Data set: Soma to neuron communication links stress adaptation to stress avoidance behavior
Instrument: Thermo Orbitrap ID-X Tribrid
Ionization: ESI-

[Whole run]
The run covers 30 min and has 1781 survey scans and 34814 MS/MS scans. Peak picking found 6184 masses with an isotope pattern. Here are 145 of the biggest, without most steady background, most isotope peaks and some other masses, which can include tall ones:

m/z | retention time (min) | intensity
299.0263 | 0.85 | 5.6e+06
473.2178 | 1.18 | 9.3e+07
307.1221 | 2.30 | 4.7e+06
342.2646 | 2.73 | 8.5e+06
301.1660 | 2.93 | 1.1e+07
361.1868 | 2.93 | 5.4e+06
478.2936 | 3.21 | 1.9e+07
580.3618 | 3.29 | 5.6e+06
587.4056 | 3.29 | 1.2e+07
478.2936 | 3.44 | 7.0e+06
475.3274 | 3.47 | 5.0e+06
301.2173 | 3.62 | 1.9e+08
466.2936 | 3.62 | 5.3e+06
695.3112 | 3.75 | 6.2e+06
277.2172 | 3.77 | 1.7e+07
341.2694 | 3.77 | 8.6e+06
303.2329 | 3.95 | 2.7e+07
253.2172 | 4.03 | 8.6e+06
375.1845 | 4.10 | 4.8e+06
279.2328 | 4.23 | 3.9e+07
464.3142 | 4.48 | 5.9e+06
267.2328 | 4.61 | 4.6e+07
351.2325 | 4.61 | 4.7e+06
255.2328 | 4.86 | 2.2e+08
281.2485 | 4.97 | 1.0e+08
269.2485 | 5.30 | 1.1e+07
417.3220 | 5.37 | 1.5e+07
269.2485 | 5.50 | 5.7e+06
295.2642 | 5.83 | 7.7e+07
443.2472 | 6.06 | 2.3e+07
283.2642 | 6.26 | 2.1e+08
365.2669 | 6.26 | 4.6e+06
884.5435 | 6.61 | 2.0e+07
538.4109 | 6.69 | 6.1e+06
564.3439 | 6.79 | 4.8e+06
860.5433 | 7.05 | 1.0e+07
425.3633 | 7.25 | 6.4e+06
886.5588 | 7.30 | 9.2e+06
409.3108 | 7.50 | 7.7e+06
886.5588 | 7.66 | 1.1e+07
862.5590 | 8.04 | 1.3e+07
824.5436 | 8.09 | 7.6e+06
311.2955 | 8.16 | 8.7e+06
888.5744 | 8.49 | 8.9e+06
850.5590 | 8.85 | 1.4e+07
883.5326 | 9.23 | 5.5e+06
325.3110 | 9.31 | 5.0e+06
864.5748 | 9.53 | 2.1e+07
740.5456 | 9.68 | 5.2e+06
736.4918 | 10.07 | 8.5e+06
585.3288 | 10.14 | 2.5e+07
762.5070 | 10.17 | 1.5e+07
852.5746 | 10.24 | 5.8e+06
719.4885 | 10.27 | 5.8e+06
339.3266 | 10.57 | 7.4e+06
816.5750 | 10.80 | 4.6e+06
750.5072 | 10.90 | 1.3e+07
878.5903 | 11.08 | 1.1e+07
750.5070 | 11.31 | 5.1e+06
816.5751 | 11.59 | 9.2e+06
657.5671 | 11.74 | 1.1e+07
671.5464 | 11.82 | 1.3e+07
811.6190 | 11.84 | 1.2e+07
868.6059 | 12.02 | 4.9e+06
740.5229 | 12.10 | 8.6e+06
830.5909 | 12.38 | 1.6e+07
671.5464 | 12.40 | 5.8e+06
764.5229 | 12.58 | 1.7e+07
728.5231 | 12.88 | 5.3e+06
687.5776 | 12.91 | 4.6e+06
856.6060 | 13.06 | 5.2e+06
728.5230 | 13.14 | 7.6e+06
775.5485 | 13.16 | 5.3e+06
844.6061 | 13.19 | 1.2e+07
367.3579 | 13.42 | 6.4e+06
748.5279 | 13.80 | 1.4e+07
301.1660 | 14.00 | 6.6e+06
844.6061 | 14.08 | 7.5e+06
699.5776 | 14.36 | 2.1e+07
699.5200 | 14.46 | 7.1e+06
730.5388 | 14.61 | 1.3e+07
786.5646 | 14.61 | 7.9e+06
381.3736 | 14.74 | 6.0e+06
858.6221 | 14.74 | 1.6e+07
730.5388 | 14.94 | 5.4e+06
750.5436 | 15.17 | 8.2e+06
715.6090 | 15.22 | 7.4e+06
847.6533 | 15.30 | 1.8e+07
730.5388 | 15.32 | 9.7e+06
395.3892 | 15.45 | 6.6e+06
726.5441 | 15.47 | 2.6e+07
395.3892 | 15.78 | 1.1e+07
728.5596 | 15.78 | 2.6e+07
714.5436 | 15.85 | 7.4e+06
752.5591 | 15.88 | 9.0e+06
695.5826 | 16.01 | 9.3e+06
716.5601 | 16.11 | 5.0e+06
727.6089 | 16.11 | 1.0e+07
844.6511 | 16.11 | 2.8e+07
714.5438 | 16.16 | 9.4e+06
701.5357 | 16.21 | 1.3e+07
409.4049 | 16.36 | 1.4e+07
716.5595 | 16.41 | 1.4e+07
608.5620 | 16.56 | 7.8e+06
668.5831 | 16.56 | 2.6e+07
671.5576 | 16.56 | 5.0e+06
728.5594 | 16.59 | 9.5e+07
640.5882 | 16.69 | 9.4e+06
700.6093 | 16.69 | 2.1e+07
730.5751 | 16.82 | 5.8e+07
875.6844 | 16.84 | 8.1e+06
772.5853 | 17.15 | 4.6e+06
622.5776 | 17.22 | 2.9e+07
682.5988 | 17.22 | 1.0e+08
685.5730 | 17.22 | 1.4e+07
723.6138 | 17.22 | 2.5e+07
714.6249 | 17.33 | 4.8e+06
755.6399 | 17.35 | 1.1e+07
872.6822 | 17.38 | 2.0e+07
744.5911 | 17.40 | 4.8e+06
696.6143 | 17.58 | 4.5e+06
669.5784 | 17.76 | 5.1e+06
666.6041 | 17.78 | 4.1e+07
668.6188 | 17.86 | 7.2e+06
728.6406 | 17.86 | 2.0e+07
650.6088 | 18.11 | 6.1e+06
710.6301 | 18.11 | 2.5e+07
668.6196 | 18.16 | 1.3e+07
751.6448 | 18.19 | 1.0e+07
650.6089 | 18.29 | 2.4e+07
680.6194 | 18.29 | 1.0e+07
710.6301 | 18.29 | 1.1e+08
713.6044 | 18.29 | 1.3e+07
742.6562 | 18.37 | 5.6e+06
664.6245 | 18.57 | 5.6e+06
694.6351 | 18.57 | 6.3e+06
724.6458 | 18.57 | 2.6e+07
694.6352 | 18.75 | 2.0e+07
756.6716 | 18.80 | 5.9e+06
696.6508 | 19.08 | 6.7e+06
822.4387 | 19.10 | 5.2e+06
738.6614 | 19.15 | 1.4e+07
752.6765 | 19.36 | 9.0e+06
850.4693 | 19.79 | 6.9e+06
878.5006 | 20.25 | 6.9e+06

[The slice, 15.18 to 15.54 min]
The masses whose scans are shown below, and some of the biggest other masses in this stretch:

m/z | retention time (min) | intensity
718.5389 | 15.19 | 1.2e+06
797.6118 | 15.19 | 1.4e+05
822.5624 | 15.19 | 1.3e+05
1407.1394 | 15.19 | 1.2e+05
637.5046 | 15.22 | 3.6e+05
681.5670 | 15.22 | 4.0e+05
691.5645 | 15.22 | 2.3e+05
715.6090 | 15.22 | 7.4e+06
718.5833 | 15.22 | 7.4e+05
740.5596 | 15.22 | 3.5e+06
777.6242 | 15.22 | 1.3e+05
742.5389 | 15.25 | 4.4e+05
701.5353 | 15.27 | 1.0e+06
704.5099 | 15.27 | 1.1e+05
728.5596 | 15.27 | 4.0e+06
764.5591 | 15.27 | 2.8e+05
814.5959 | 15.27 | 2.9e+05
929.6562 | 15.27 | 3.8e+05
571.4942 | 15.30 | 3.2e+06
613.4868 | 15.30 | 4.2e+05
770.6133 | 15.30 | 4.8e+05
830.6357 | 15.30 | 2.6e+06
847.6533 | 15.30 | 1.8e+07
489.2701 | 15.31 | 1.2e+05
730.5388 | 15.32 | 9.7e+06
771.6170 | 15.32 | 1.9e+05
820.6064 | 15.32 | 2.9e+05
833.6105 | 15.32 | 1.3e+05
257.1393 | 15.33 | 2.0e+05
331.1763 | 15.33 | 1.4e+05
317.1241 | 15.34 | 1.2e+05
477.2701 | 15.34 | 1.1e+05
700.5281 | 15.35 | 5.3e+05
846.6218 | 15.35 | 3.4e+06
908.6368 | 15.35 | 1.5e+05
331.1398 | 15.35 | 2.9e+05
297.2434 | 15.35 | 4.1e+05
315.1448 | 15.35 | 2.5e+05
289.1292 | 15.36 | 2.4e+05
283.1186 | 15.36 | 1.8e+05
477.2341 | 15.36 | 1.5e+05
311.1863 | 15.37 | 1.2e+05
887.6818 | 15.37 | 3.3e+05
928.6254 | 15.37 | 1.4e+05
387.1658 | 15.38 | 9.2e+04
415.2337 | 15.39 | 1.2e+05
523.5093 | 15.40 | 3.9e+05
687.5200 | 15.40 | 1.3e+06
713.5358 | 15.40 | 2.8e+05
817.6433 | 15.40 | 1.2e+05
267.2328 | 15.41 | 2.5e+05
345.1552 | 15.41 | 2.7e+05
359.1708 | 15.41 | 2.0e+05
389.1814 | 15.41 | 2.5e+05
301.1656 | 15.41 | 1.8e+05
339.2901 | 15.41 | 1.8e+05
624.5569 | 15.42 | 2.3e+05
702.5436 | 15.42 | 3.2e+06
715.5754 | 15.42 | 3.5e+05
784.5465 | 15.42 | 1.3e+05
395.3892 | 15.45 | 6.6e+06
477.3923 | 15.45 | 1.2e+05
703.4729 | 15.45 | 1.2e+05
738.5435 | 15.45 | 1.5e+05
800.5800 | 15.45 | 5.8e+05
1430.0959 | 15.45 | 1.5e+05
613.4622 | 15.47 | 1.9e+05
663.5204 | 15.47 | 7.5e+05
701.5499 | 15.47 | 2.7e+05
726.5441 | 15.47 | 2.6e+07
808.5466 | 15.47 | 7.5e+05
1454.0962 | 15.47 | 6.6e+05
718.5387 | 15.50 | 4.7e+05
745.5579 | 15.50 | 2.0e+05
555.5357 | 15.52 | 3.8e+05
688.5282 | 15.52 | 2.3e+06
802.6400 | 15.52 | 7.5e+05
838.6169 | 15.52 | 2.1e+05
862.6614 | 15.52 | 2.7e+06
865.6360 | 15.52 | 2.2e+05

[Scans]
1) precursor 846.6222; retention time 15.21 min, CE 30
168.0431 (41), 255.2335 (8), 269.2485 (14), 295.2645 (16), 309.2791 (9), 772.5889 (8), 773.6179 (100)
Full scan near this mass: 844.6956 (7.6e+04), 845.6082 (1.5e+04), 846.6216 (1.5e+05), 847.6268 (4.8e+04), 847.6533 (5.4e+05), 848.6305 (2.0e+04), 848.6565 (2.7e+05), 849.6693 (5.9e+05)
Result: Ion formula C46H89NO10P-; adduct and structure open.

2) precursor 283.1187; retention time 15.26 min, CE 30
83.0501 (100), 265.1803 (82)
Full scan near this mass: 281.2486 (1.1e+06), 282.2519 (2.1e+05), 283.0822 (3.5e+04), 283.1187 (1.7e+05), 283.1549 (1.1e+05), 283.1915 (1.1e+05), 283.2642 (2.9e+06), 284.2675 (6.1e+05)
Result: Ion formula probably C14H19O6-. A better scan would help confirm this. The spectrum may be mixed.
Peak assignments: 83.0501 C5H7O-

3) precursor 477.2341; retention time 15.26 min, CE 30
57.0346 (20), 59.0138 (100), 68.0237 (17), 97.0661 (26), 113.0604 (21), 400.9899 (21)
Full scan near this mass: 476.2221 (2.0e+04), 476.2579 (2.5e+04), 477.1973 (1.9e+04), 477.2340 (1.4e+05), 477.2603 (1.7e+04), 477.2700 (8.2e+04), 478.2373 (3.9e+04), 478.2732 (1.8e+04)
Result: Ion formula probably C22H37O11-.
Peak assignments: 113.0604 C6H9O2- | 97.0661 C6H9O- | 59.0138 C2H3O2- | 57.0346 C3H5O-

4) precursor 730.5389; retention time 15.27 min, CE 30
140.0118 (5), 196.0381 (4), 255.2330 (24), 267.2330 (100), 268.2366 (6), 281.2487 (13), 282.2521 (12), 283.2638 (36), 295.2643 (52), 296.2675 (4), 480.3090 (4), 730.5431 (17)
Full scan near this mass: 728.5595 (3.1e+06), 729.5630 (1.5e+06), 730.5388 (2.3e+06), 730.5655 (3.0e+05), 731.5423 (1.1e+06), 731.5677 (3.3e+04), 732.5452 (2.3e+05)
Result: [M-H]- of PE 35:1, C40H78NO8P (rule-based lipid annotation).
Peak assignments: 730.5431 C40H77NO8P- (precursor) | 480.3090 C23H47NO7P- | 295.2643 C19H35O2- | 283.2638 C18H35O2- | 281.2487 C18H33O2- | 267.2330 C17H31O2- | 255.2330 C16H31O2- | 140.0118 C2H7NO4P-

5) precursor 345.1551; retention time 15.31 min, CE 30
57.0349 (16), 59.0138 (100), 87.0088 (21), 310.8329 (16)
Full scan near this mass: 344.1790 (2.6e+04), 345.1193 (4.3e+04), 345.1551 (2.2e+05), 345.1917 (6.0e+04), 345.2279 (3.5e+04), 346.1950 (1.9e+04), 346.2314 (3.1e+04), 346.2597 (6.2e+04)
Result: Ion formula C16H25O8-; adduct and structure open.
Peak assignments: 87.0088 C3H3O3- | 59.0138 C2H3O2- | 57.0349 C3H5O-

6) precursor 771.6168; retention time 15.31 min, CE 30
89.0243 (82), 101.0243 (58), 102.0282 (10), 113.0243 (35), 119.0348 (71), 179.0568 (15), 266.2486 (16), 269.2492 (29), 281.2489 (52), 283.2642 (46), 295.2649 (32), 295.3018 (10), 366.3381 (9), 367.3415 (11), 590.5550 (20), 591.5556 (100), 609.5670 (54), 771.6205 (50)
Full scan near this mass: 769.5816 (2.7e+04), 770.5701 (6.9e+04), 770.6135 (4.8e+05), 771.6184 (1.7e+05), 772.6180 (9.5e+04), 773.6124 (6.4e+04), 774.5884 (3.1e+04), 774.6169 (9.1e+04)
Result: Ion formula probably C44H84NO9-. The selected precursor is its M+1 isotope peak.

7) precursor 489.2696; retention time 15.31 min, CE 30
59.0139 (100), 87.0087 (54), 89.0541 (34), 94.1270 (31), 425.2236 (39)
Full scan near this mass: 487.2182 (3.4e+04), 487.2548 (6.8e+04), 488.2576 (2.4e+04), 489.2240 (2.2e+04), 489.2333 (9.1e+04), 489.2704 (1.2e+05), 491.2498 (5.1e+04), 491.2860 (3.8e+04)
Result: Ion formula probably C24H41O10-. Another ion of the same compound would help confirm this.
Peak assignments: 87.0087 C3H3O3- | 59.0139 C2H3O2-

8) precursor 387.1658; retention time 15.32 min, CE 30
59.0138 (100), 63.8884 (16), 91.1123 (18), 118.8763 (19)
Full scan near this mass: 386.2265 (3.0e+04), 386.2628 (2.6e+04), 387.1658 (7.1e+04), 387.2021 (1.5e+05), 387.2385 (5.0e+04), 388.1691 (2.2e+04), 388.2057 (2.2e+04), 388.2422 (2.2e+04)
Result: Ion formula probably C18H27O9-. The spectrum may be mixed.
Peak assignments: 59.0138 C2H3O2-

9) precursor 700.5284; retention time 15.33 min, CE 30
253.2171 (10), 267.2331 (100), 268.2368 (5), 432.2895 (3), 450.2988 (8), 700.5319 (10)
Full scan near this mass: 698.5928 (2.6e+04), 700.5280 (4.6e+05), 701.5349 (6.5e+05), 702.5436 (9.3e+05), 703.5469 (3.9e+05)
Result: No confident formula. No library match. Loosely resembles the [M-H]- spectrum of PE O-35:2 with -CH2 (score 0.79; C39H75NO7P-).

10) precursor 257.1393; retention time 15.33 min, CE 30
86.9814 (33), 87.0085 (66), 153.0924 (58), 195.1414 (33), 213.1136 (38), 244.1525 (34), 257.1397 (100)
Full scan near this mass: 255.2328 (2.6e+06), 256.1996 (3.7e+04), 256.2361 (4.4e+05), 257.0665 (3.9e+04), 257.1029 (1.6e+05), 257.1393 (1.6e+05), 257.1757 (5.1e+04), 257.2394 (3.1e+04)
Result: Ion formula probably C13H21O5-. The spectrum may be mixed.
Possible structures for C13H22O5 [M-H]- (probability): 3,7-dihydroxy-4,8-dimethyl-5-oxoundec-10-enoic acid, C=CCC(C)C(O)CC(=O)C(C)C(O)CC(=O)O (0.11) | none of these (0.89)
Peak assignments: 257.1397 C13H21O5- (precursor) | 213.1136 C11H17O4- loss of C2H4O | 153.0924 C9H13O2- loss of C4H8O3 | 87.0085 C3H3O3- loss of C10H18O2

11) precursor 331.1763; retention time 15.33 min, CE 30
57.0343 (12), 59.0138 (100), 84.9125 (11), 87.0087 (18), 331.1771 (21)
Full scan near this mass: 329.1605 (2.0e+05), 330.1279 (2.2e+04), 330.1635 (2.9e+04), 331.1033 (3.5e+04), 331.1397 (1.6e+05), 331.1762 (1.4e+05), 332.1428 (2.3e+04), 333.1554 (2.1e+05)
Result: Ion formula C16H27O7-; adduct and structure open.
Peak assignments: 331.1771 C16H27O7- (precursor) | 87.0087 C3H3O3- | 59.0138 C2H3O2- | 57.0343 C3H5O-

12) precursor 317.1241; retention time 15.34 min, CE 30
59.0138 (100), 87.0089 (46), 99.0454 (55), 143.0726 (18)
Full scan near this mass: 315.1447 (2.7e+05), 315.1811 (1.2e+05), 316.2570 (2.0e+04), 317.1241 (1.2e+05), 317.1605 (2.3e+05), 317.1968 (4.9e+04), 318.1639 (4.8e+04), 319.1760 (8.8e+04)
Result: Ion formula C14H21O8-; adduct and structure open.
Peak assignments: 99.0454 C5H7O2- | 87.0089 C3H3O3- | 59.0138 C2H3O2-

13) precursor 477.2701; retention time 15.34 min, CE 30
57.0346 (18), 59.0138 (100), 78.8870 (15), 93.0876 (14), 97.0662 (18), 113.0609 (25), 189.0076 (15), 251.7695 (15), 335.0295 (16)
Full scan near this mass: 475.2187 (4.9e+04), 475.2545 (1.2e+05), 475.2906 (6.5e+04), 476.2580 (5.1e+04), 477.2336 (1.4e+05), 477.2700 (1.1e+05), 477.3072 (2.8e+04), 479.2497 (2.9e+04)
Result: Ion formula probably C23H41O10-. A better scan would help confirm this. The spectrum may be mixed.
Peak assignments: 113.0609 C6H9O2- | 97.0662 C6H9O- | 59.0138 C2H3O2- | 57.0346 C3H5O-

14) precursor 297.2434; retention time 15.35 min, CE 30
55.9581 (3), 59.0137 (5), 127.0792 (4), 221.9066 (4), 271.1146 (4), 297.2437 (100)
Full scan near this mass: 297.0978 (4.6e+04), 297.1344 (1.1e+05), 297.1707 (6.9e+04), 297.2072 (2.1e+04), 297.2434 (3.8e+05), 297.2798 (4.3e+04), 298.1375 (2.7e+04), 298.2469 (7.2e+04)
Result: Ion formula C18H33O3-; adduct and structure open.

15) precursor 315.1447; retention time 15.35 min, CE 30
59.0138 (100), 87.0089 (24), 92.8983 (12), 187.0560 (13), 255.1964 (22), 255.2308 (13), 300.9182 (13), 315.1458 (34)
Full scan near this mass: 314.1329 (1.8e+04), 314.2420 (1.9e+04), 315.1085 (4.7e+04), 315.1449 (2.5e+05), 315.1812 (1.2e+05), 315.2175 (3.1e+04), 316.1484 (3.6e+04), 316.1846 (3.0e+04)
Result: Ion formula probably C15H23O7-. A better scan would help confirm this.
Peak assignments: 315.1458 C15H23O7- (precursor) | 87.0089 C3H3O3- | 59.0138 C2H3O2-

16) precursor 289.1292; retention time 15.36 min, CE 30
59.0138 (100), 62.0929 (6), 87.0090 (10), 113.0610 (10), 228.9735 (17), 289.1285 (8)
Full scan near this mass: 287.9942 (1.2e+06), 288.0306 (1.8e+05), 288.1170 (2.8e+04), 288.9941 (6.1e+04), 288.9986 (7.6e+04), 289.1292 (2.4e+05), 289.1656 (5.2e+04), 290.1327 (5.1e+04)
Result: Ion formula probably C13H21O7-. The spectrum may be mixed.
Peak assignments: 289.1285 C13H21O7- (precursor) | 113.0610 C6H9O2- loss of C7H12O5 | 87.0090 C3H3O3- | 59.0138 C2H3O2-

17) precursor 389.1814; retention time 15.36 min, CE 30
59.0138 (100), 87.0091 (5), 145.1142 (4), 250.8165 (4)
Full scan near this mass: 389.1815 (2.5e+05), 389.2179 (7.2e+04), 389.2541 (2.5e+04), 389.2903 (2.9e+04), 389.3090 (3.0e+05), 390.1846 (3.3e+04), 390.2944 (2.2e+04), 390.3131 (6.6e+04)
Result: Ion formula C18H29O9-; adduct and structure open.
Peak assignments: 87.0091 C3H3O3- | 59.0138 C2H3O2-

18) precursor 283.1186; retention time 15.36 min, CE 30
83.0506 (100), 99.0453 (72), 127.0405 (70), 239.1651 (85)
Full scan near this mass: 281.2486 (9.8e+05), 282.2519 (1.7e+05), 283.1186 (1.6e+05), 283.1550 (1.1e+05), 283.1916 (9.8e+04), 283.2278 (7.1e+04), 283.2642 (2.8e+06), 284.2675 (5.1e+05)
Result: Ion formula probably C14H19O6-. The spectrum may be mixed.
Peak assignments: 127.0405 C6H7O3- loss of C8H12O3 | 99.0453 C5H7O2- loss of C9H12O4 | 83.0506 C5H7O-

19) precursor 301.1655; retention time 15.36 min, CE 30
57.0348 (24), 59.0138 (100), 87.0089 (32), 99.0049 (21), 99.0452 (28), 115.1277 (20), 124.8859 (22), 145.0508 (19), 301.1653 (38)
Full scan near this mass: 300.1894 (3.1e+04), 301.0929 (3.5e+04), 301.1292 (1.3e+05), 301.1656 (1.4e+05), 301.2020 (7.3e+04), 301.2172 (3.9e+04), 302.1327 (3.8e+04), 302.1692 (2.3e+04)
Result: Ion formula C15H25O6-; adduct and structure open.
Peak assignments: 301.1653 C15H25O6- (precursor) | 145.0508 C6H9O4- loss of C9H16O2 | 99.0452 C5H7O2- | 87.0089 C3H3O3- | 59.0138 C2H3O2- | 57.0348 C3H5O-

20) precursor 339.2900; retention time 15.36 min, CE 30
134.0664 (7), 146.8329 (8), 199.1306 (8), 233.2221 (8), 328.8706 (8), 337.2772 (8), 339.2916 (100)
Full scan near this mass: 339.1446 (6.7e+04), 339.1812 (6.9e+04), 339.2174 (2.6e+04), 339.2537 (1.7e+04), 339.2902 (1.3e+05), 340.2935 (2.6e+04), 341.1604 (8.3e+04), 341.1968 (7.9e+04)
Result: Ion formula probably C21H39O3-. A better scan would help confirm this. The spectrum may be mixed.

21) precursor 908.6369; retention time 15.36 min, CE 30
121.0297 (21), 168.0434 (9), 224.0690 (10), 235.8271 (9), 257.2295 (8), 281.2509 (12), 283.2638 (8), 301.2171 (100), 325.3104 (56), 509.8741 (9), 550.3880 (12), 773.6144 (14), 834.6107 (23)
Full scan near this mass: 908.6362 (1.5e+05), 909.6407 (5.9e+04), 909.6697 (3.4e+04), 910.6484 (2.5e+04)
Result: Ion formula C51H91NO10P-; adduct and structure open.
Peak assignments: 550.3880 C28H57NO7P- | 325.3104 C21H41O2- | 301.2171 C20H29O2- | 283.2638 C18H35O2- | 224.0690 C7H15NO5P- | 168.0434 C4H11NO4P- | 121.0297 C7H5O2-

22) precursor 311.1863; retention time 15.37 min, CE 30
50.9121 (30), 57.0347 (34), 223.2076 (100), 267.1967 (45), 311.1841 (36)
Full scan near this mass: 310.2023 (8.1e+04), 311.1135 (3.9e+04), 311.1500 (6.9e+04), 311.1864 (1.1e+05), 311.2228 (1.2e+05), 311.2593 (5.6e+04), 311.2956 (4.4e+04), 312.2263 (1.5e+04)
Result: Ion formula C17H27O5-; adduct and structure open.
Peak assignments: 311.1841 C17H27O5- (precursor) | 267.1967 C16H27O3- loss of CO2 | 223.2076 C15H27O- loss of C2O4 | 57.0347 C3H5O-

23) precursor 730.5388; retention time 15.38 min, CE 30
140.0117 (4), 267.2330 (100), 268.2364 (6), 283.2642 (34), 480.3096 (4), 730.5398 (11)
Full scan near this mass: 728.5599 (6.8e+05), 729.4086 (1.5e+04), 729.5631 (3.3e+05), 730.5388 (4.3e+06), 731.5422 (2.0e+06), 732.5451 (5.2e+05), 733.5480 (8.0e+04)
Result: The fragments point to phosphatidylethanolamine: PE 17:1_18:0, C40H78NO8P, [M-H]-.
Peak assignments: 730.5398 C40H77NO8P- (precursor) | 480.3096 C23H47NO7P- | 283.2642 C18H35O2- | 267.2330 C17H31O2-

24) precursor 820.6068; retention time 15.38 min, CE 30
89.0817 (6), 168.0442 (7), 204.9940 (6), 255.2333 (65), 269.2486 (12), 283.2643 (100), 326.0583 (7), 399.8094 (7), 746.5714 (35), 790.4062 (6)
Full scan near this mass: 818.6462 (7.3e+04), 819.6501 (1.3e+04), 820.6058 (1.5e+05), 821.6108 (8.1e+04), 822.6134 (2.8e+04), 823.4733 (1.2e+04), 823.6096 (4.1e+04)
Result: PC 16:0_18:0, C42H84NO8P, [M+CH3COO]-; phosphatidylcholine by its class-specific fragments.
Peak assignments: 746.5714 C41H81NO8P- loss of C3H6O2 | 283.2643 C18H35O2- | 269.2486 C17H33O2- | 255.2333 C16H31O2-

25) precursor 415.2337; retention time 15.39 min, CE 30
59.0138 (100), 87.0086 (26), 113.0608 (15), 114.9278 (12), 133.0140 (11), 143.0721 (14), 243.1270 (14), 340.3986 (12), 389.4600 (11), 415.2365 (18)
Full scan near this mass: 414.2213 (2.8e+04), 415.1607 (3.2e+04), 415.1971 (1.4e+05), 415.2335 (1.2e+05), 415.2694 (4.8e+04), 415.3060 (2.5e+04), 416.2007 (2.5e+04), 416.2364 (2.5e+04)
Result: Ion formula C21H35O8-; adduct and structure open.
Peak assignments: 415.2365 C21H35O8- (precursor) | 143.0721 C7H11O3- | 133.0140 C4H5O5- | 113.0608 C6H9O2- | 87.0086 C3H3O3- | 59.0138 C2H3O2-

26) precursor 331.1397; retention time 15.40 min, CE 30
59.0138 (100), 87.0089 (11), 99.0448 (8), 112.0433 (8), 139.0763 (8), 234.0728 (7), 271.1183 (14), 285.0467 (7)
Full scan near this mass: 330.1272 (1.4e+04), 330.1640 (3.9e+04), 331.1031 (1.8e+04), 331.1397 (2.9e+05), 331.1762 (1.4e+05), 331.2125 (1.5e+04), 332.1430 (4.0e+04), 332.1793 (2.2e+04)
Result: Ion formula C15H23O8-; adduct and structure open.
Peak assignments: 271.1183 C13H19O6- loss of C2H4O2 | 139.0763 C8H11O2- loss of C7H12O6 | 99.0448 C5H7O2- | 87.0089 C3H3O3- | 59.0138 C2H3O2-

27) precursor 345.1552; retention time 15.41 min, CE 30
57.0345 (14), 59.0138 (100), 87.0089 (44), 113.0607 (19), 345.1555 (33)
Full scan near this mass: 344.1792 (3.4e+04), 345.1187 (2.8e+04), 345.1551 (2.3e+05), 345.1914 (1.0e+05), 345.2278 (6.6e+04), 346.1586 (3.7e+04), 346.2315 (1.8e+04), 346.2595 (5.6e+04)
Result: Ion formula C16H25O8-; adduct and structure open.
Peak assignments: 345.1555 C16H25O8- (precursor) | 113.0607 C6H9O2- | 87.0089 C3H3O3- | 59.0138 C2H3O2- | 57.0345 C3H5O-

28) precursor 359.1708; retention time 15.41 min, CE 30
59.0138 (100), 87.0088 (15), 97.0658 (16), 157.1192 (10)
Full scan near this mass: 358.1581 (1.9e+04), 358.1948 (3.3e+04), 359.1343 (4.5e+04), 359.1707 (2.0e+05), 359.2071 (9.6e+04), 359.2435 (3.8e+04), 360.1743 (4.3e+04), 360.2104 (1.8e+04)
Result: Ion formula C17H27O8-; adduct and structure open.
Peak assignments: 97.0658 C6H9O- | 87.0088 C3H3O3- | 59.0138 C2H3O2-

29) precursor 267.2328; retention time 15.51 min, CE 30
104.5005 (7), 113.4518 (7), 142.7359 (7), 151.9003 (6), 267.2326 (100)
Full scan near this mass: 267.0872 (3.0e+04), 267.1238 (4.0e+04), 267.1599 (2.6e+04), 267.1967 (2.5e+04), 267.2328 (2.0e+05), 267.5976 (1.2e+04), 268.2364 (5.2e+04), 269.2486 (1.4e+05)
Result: Ion formula probably C17H31O2-. A better scan would help confirm this.

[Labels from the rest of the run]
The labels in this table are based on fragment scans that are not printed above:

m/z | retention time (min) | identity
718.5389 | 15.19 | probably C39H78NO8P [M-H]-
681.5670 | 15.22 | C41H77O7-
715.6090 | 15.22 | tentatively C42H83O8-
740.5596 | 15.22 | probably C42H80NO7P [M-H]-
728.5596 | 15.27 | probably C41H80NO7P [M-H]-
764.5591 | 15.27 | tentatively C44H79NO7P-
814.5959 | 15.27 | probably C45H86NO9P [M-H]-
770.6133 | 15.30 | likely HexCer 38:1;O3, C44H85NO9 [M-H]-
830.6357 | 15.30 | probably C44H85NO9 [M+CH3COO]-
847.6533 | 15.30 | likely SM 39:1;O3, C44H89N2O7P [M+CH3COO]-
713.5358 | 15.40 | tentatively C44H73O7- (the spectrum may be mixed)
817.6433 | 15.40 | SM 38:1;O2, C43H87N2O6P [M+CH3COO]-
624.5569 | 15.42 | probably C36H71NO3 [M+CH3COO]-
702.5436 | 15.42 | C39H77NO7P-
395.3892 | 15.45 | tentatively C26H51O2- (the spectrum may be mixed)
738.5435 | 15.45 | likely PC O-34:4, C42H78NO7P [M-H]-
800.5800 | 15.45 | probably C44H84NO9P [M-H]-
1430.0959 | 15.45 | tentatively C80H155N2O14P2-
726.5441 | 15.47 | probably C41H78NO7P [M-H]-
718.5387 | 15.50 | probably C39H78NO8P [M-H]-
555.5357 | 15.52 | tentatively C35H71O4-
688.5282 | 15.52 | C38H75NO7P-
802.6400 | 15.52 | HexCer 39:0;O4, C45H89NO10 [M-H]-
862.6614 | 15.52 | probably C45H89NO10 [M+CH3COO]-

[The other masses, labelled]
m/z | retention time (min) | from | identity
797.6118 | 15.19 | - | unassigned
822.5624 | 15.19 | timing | probably [M-H+CH3COONa]- of the molecule that gives 740.5596 (C42H80NO7P)
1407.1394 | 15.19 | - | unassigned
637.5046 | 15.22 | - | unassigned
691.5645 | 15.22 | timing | probably [M+Cl]- of the molecule that gives 715.6090 (tentatively C40H80O6)
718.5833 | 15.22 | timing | probably [M+NO3]- of the molecule that gives 715.6090 (tentatively C40H80O6)
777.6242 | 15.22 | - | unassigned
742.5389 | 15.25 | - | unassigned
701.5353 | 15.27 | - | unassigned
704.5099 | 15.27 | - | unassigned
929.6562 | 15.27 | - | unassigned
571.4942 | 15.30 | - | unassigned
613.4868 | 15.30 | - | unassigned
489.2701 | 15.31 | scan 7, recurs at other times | tentatively C24H41O10- (perhaps background, or a peak's tail)
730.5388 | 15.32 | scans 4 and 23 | PE 35:1, C40H78NO8P [M-H]-
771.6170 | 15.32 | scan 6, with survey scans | probably an isotope peak of 770.6133
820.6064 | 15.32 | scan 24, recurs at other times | PC 16:0_18:0, C42H84NO8P [M+CH3COO]- (perhaps background, or a peak's tail)
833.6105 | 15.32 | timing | probably [M+NO3]- of the molecule that gives 770.6133 (likely HexCer 38:1;O3)
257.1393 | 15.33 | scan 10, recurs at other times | tentatively C13H21O5- (the spectrum may be mixed) (perhaps background, or a peak's tail)
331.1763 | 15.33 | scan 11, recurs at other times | C16H27O7- (perhaps background, or a peak's tail)
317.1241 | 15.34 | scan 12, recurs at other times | C14H21O8- (perhaps background, or a peak's tail)
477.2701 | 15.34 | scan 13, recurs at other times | tentatively C23H41O10- (the spectrum may be mixed) (perhaps background, or a peak's tail)
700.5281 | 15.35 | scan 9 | unassigned
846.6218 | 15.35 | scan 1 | probably C46H89NO10P-
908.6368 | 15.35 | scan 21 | C51H91NO10P-
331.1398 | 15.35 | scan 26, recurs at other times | C15H23O8- (perhaps background, or a peak's tail)
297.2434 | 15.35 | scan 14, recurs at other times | probably C18H33O3- (perhaps background, or a peak's tail)
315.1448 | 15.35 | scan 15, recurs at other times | tentatively C15H23O7- (perhaps background, or a peak's tail)
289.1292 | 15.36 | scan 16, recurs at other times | tentatively C13H21O7- (the spectrum may be mixed) (perhaps background, or a peak's tail)
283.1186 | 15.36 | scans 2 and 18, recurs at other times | tentatively C14H19O6- (the spectrum may be mixed) (perhaps background, or a peak's tail)
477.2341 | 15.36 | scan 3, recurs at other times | tentatively C22H37O11- (perhaps background, or a peak's tail)
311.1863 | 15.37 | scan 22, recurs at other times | C17H27O5- (perhaps background, or a peak's tail)
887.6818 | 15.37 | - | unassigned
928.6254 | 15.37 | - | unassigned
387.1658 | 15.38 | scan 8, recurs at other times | tentatively C18H27O9- (the spectrum may be mixed) (perhaps background, or a peak's tail)
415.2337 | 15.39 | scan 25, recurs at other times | C21H35O8- (perhaps background, or a peak's tail)
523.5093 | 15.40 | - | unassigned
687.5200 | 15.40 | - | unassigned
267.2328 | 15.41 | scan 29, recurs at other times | tentatively C17H31O2- (perhaps background, or a peak's tail)
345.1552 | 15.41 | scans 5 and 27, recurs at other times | C16H25O8- (perhaps background, or a peak's tail)
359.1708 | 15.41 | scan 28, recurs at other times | C17H27O8- (perhaps background, or a peak's tail)
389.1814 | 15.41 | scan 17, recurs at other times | C18H29O9- (perhaps background, or a peak's tail)
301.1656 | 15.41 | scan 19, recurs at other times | C15H25O6- (perhaps background, or a peak's tail)
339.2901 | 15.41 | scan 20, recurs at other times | tentatively C21H39O3- (the spectrum may be mixed) (perhaps background, or a peak's tail)
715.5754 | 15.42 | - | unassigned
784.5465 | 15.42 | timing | probably [M+HCOO]- of the molecule that gives 738.5435 (likely PC O-34:4)
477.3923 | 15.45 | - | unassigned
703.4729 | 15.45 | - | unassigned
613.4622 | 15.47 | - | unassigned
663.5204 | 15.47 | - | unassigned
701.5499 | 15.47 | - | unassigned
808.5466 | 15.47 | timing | probably [M-H+CH3COONa]- of the molecule that gives 726.5441 (C41H78NO7P)
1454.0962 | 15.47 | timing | probably [2M-H]- of the molecule that gives 726.5441 (C41H78NO7P)
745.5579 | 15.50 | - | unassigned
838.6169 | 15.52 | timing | probably [M+Cl]- of the molecule that gives 802.6400 (HexCer 39:0;O4)
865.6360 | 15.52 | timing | probably [M+NO3]- of the molecule that gives 802.6400 (HexCer 39:0;O4)

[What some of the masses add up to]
- At 15.22 min, 2 masses probably come from one molecule, C42H80NO7P: 740.5596 [M-H]- and 822.5624 [M-H+CH3COONa]-.
- At 15.22 min, 3 masses probably come from one molecule, C40H80O6: 715.6090 [M+CH3COO]-, 691.5645 [M+Cl]- and 718.5833 [M+NO3]-.
- At 15.30 min, 2 masses probably come from one molecule, likely HexCer 38:1;O3 (C44H85NO9): 770.6133 [M-H]- and 833.6105 [M+NO3]-.
- At 15.45 min, 2 masses probably come from one molecule, likely PC O-34:4 (C42H78NO7P): 738.5435 [M-H]- and 784.5465 [M+HCOO]-.
- At 15.47 min, 3 masses probably come from one molecule, C41H78NO7P: 726.5441 [M-H]-, 808.5466 [M-H+CH3COONa]- and 1454.0962 [2M-H]-.
- At 15.52 min, 3 masses probably come from one molecule, HexCer 39:0;O4 (C45H89NO10): 802.6400 [M-H]-, 838.6169 [M+Cl]- and 865.6360 [M+NO3]-.